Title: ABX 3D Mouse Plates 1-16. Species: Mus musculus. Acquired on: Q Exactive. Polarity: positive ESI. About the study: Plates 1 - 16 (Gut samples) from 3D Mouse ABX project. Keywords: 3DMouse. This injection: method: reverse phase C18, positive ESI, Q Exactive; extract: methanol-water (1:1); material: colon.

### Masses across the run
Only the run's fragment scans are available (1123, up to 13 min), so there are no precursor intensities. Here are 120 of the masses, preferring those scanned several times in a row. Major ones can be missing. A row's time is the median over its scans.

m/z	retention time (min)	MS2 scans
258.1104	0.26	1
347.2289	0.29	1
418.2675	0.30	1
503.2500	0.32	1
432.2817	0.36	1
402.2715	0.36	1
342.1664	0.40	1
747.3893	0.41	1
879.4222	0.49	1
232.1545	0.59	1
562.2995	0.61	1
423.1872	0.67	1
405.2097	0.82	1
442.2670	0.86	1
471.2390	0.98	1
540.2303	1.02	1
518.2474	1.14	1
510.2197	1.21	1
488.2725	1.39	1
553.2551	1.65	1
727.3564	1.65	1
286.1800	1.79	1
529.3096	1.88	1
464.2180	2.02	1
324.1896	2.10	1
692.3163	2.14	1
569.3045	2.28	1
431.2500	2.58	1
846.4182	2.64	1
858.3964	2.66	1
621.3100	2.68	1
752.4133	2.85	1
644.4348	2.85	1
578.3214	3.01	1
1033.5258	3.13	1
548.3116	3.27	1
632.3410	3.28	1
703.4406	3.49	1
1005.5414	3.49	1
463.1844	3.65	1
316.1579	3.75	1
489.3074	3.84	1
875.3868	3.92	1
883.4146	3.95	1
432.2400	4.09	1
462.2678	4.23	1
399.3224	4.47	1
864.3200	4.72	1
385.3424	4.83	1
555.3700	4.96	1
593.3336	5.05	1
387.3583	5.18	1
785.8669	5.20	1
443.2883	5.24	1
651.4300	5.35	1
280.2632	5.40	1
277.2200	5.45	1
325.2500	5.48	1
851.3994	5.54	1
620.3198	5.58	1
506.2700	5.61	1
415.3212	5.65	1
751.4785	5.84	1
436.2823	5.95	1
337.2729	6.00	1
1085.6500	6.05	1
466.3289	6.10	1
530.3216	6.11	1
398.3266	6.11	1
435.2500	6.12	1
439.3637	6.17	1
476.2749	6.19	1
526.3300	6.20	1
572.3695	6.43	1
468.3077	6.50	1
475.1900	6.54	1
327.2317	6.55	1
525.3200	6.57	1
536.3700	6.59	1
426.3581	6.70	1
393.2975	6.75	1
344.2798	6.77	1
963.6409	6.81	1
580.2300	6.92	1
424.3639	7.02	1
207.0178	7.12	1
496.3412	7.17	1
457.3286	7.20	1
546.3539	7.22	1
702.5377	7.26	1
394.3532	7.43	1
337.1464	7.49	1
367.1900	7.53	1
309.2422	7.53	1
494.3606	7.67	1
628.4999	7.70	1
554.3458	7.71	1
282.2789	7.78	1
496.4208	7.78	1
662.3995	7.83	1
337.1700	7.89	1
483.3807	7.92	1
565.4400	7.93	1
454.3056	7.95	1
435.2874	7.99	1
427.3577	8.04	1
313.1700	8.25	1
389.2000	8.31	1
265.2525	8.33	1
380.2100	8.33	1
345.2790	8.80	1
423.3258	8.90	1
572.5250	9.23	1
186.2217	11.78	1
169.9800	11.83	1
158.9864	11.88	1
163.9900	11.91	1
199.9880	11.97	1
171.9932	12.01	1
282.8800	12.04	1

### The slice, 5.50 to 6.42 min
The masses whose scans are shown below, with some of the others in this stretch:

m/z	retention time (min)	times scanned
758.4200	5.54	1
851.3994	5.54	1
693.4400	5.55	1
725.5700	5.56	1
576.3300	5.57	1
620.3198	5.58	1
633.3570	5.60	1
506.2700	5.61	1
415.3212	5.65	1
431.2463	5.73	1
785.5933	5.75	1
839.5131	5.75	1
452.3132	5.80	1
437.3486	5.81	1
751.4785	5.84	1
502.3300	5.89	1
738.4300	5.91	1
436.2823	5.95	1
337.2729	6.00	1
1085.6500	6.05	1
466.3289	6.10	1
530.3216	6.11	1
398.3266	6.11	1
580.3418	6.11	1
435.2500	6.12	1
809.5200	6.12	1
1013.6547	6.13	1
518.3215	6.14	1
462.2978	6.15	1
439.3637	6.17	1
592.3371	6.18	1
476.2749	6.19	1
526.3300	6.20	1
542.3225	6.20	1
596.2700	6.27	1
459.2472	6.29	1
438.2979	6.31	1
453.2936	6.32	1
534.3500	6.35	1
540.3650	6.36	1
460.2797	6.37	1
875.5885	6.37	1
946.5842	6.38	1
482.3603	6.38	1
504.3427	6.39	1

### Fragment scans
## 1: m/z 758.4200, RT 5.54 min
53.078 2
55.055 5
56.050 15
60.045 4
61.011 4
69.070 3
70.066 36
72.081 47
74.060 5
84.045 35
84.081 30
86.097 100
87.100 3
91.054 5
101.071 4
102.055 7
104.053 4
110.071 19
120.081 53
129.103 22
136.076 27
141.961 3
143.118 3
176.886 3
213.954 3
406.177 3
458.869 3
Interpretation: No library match. No confident formula. Small ions: 136.076 C8H10NO+, 129.103 C6H13N2O+, 120.081 C8H10N+, 110.071 C5H8N3+, 102.055 C4H8NO2+, 86.097 C5H12N+, 84.081 C5H10N+, 84.045 C4H6NO+, 72.081 C4H10N+, 70.066 C4H8N+, 56.050 C3H6N+, 55.055 C4H7+. Often a marker: 136.076 (tyrosine immonium), 120.081 (phenylalanine immonium), 110.071 (histidine immonium); isomers are possible.

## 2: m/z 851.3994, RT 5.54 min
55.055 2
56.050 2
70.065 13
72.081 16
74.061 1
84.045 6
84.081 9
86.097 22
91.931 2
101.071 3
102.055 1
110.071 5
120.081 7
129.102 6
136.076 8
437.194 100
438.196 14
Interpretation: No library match. No confident formula. Small ions: 136.076 C8H10NO+, 129.102 C6H13N2O+, 120.081 C8H10N+, 86.097 C5H12N+, 84.081 C5H10N+, 84.045 C4H6NO+, 72.081 C4H10N+, 70.065 C4H8N+. Often a marker: 86.097 (leucine or isoleucine immonium); isomers are possible.

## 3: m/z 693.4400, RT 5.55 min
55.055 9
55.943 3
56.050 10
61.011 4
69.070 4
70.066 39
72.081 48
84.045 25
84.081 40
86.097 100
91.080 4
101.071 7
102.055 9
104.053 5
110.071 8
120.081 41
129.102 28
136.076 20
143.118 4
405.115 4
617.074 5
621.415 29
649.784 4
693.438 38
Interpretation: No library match. No confident formula. Small ions: 136.076 C8H10NO+, 129.102 C6H13N2O+, 120.081 C8H10N+, 110.071 C5H8N3+, 102.055 C4H8NO2+, 101.071 C4H9N2O+, 86.097 C5H12N+, 84.081 C5H10N+, 84.045 C4H6NO+, 72.081 C4H10N+, 70.066 C4H8N+, 56.050 C3H6N+, 55.055 C4H7+. Often a marker: 136.076 (tyrosine immonium), 120.081 (phenylalanine immonium), 86.097 (leucine or isoleucine immonium); isomers are possible.

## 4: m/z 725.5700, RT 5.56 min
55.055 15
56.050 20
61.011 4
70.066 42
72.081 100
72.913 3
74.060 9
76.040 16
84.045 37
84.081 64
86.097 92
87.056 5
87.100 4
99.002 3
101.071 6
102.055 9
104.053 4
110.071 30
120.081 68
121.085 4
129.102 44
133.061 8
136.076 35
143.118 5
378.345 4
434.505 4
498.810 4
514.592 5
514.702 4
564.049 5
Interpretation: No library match. Formula candidates: C41H77N2O8+, score 0.08. Small ions: 143.118 C7H15N2O+, 136.076 C8H10NO+, 129.102 C6H13N2O+, 120.081 C8H10N+, 110.071 C5H8N3+, 102.055 C4H8NO2+, 101.071 C4H9N2O+, 86.097 C5H12N+, 84.081 C5H10N+, 84.045 C4H6NO+, 76.040 C2H6NO2+, 74.060 C3H8NO+, 72.081 C4H10N+, 70.066 C4H8N+, 56.050 C3H6N+, 55.055 C4H7+. Often a marker: 136.076 (tyrosine immonium), 120.081 (phenylalanine immonium), 110.071 (histidine immonium); isomers are possible.

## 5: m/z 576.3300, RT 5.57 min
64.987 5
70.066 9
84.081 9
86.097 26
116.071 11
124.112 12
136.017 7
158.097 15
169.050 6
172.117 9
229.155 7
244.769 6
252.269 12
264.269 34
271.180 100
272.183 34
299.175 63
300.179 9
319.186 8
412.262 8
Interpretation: The ion is C28H51NO9P+. A better scan would help confirm this.

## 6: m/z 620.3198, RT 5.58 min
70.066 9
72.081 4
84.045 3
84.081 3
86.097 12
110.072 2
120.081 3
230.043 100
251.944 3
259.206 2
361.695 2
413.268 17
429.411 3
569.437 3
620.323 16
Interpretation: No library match. Formula candidates: C29H51NO11P+, score 0.68. The first would be C29H50NO11P as [M+H]+. If C29H51NO11P+: assigned product ions: 230.043 C5H13NO7P+, 86.097 C5H12N+, 70.066 C4H8N+.

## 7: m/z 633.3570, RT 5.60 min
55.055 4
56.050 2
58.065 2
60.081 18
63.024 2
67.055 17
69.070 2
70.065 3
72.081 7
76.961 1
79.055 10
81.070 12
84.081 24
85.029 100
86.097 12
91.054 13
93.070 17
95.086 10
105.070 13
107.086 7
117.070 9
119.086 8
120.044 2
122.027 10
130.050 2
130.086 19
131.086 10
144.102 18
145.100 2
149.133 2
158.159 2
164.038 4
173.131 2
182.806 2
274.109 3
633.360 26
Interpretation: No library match. Formula candidates: C34H53N2O7S+, score 0.35. Small ions: 144.102 C7H14NO2+, 131.086 C10H11+, 130.086 C6H12NO2+, 119.086 C9H11+, 117.070 C9H9+, 107.086 C8H11+, 105.070 C8H9+, 95.086 C7H11+, 93.070 C7H9+, 91.054 C7H7+, 86.097 C5H12N+, 85.029 C4H5O2+, 84.081 C5H10N+, 81.070 C6H9+, 79.055 C6H7+, 72.081 C4H10N+, 67.055 C5H7+, 60.081 C3H10N+. Often a marker: 85.029 (the acylcarnitine marker), 84.081 (lysine or pipecolate immonium); isomers are possible.

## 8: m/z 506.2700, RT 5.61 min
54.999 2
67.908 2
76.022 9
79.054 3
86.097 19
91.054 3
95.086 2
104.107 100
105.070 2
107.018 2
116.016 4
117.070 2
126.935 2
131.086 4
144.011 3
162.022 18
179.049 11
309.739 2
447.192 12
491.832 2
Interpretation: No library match. Formula candidates: C24H45NO6PS+, score 0.09. Small ions: 104.107 C5H14NO+, 86.097 C5H12N+. Often a marker: 104.107 (choline), 86.097 (leucine or isoleucine immonium); isomers are possible.

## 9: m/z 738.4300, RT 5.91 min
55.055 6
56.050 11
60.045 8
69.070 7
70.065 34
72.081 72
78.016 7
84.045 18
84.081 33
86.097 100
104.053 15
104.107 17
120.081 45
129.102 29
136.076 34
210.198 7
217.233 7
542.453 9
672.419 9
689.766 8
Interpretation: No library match. No confident formula. Small ions: 136.076 C8H10NO+, 129.102 C6H13N2O+, 120.081 C8H10N+, 104.107 C5H14NO+, 86.097 C5H12N+, 84.081 C5H10N+, 84.045 C4H6NO+, 72.081 C4H10N+, 70.065 C4H8N+, 69.070 C5H9+, 60.045 C2H6NO+, 56.050 C3H6N+, 55.055 C4H7+. Often a marker: 136.076 (tyrosine immonium), 120.081 (phenylalanine immonium), 104.107 (choline); isomers are possible.

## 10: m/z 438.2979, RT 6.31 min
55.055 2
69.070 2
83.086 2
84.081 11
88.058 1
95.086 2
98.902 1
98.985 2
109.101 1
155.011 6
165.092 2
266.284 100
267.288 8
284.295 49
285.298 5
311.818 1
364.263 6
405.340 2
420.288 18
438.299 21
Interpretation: Lipid LPE O-16:1 (C21H44NO6P, [M+H]+), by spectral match.
Peak assignments: m/z 438.299 C21H45NO6P+ (precursor) | m/z 420.288 C21H43NO5P+ (H2O lost) | m/z 364.263 C18H39NO4P+ (C3H6O2 lost) | m/z 284.295 C18H38NO+ | m/z 266.284 C18H36N+ | m/z 155.011 C3H8O5P+ | m/z 98.985 H4O4P+ | m/z 95.086 C7H11+ | m/z 84.081 C5H10N+ | m/z 83.086 C6H11+

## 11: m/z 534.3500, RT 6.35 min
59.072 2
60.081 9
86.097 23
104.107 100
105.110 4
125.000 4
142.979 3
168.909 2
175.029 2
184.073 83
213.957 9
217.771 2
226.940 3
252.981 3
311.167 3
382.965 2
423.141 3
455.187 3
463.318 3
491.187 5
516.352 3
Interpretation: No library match. No confident formula. Small ions: 104.107 C5H14NO+, 86.097 C5H12N+, 60.081 C3H10N+. Often a marker: 104.107 (choline); isomers are possible.

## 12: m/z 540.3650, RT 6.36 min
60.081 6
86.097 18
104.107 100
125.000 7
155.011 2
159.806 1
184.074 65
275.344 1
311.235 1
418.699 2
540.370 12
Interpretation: C26H55NO8P+; most likely C26H54NO8P as [M+H]+. No structure assigned.
Peak assignments: m/z 540.370 C26H55NO8P+ (precursor) | m/z 184.074 C5H15NO4P+ | m/z 125.000 C2H6O4P+ | m/z 104.107 C5H14NO+ | m/z 86.097 C5H12N+ | m/z 60.081 C3H10N+

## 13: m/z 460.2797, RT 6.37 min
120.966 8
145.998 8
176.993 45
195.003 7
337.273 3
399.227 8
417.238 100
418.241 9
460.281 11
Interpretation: Comes out with scan 10, and the two masses fit one molecule, C21H44NO6P, as [M+H]+ there and [M+Na]+ here. A weak lead: LPE O-16:1, C21H44NO6P, [M+Na]+.
Peak assignments: m/z 460.281 C21H44NNaO6P+ (precursor) | m/z 417.238 C19H39NaO6P+ (C2H5N lost) | m/z 399.227 C19H37NaO5P+ (C2H7NO lost) | m/z 195.003 C3H9NaO6P+ | m/z 176.993 C3H7NaO5P+ | m/z 145.998 C2H6NNaO3P+

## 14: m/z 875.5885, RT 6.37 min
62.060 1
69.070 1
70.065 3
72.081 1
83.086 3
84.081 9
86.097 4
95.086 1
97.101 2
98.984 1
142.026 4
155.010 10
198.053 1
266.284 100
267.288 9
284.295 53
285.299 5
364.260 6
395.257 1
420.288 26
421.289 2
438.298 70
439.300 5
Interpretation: Appears at about the same time as scan 10, and together they fit one molecule, C21H44NO6P, as [M+H]+ there and [2M+H]+ here. That would make the ion C42H89N2O12P2+.
Peak assignments: m/z 438.298 C21H45NO6P+ | m/z 420.288 C21H43NO5P+ | m/z 364.260 C18H39NO4P+ | m/z 284.295 C18H38NO+ | m/z 266.284 C18H36N+ | m/z 155.010 C3H8O5P+ | m/z 84.081 C5H10N+

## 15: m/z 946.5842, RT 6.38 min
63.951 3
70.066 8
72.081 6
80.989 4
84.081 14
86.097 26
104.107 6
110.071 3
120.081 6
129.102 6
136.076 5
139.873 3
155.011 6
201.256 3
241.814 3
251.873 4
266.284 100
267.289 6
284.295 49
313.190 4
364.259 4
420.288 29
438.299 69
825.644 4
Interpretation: Best ion formula, uncertain: C42H91N3NaO14P2+. This ion alone may not settle the call.
Peak assignments: m/z 284.295 C18H38NO+ | m/z 266.284 C18H36N+ | m/z 136.076 C8H10NO+ | m/z 129.102 C6H13N2O+ | m/z 120.081 C8H10N+ | m/z 104.107 C5H14NO+ | m/z 86.097 C5H12N+ | m/z 84.081 C5H10N+ | m/z 72.081 C4H10N+ | m/z 70.066 C4H8N+

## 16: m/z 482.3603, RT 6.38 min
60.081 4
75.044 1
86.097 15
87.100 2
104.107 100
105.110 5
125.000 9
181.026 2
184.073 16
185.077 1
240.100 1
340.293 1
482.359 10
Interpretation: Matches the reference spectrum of LPC O-16:0: C24H52NO6P, ion [M+H]+.
Peak assignments: m/z 482.359 C24H53NO6P+ (precursor) | m/z 184.073 C5H15NO4P+ | m/z 125.000 C2H6O4P+ | m/z 104.107 C5H14NO+ | m/z 86.097 C5H12N+ | m/z 75.044 C3H7O2+ | m/z 60.081 C3H10N+

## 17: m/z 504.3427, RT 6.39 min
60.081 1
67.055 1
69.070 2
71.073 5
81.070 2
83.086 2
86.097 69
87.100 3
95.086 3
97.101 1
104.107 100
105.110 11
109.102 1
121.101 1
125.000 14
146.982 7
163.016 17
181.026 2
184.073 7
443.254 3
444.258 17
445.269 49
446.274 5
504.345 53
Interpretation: Appears at about the same time as scan 16, and the two masses fit one molecule, C24H52NO6P, as [M+H]+ there and [M+Na]+ here. Likely the lipid LPC O-16:0 (C24H52NO6P, [M+Na]+). This ion alone may not settle the call.
Peak assignments: m/z 504.345 C24H52NNaO6P+ (precursor) | m/z 445.269 C21H43NaO6P+ (C3H9N lost) | m/z 146.982 C2H5NaO4P+ | m/z 104.107 C5H14NO+ | m/z 86.097 C5H12N+

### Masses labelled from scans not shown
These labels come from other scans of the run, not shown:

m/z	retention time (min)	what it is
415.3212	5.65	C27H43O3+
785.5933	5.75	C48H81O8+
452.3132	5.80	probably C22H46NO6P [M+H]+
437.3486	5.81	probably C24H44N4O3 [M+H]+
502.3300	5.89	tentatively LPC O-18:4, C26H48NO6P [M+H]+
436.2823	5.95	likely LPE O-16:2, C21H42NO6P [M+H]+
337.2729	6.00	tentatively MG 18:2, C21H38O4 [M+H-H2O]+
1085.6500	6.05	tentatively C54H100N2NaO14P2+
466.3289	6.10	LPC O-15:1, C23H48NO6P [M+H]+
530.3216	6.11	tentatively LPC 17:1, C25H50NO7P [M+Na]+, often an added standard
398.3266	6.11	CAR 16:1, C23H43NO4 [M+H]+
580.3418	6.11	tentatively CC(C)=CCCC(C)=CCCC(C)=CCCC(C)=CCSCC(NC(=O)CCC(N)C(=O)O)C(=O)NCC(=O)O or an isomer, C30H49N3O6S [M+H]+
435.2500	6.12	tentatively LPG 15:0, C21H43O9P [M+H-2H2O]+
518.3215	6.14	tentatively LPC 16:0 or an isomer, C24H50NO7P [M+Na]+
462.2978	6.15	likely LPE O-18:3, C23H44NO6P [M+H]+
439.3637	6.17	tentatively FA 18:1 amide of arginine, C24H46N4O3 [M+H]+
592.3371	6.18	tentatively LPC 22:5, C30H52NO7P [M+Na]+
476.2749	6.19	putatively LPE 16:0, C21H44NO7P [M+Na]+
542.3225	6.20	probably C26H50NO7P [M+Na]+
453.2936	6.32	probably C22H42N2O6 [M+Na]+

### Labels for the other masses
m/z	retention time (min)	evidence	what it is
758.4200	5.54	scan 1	not assigned
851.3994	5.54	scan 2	not assigned
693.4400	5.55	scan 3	not assigned
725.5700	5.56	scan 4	not assigned
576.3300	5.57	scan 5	probably C28H51NO9P+
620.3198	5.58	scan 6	not assigned
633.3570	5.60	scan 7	not assigned
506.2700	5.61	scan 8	not assigned
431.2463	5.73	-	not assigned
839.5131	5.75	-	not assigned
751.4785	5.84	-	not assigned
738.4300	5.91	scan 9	not assigned
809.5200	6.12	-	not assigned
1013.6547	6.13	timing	probably [2M+Na]+ of the molecule that gives 518.3215 (tentatively LPC 16:0 or an isomer)
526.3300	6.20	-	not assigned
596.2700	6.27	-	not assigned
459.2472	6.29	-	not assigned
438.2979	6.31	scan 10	putatively LPE O-16:1, C21H44NO6P [M+H]+
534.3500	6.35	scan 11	not assigned
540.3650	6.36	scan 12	probably C26H54NO8P [M+H]+
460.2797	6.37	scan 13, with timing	probably [M+Na]+ of the molecule that gives 438.2979 (putatively LPE O-16:1)
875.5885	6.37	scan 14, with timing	probably [2M+H]+ of the molecule that gives 438.2979 (putatively LPE O-16:1)
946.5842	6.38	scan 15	tentatively C42H91N3NaO14P2+
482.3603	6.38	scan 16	putatively LPC O-16:0, C24H52NO6P [M+H]+
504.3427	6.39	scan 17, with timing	probably [M+Na]+ of the molecule that gives 482.3603 (putatively LPC O-16:0)

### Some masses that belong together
- At 6.14 min, 2 masses probably come from one molecule, tentatively LPC 16:0 or an isomer (C24H50NO7P): 518.3215 [M+Na]+ and 1013.6547 [2M+Na]+.
- At 6.31 min, 3 masses probably come from one molecule, putatively LPE O-16:1 (C21H44NO6P): 438.2979 [M+H]+, 460.2797 [M+Na]+ and 875.5885 [2M+H]+.
- At 6.38 min, 2 masses probably come from one molecule, putatively LPC O-16:0 (C24H52NO6P): 482.3603 [M+H]+ and 504.3427 [M+Na]+.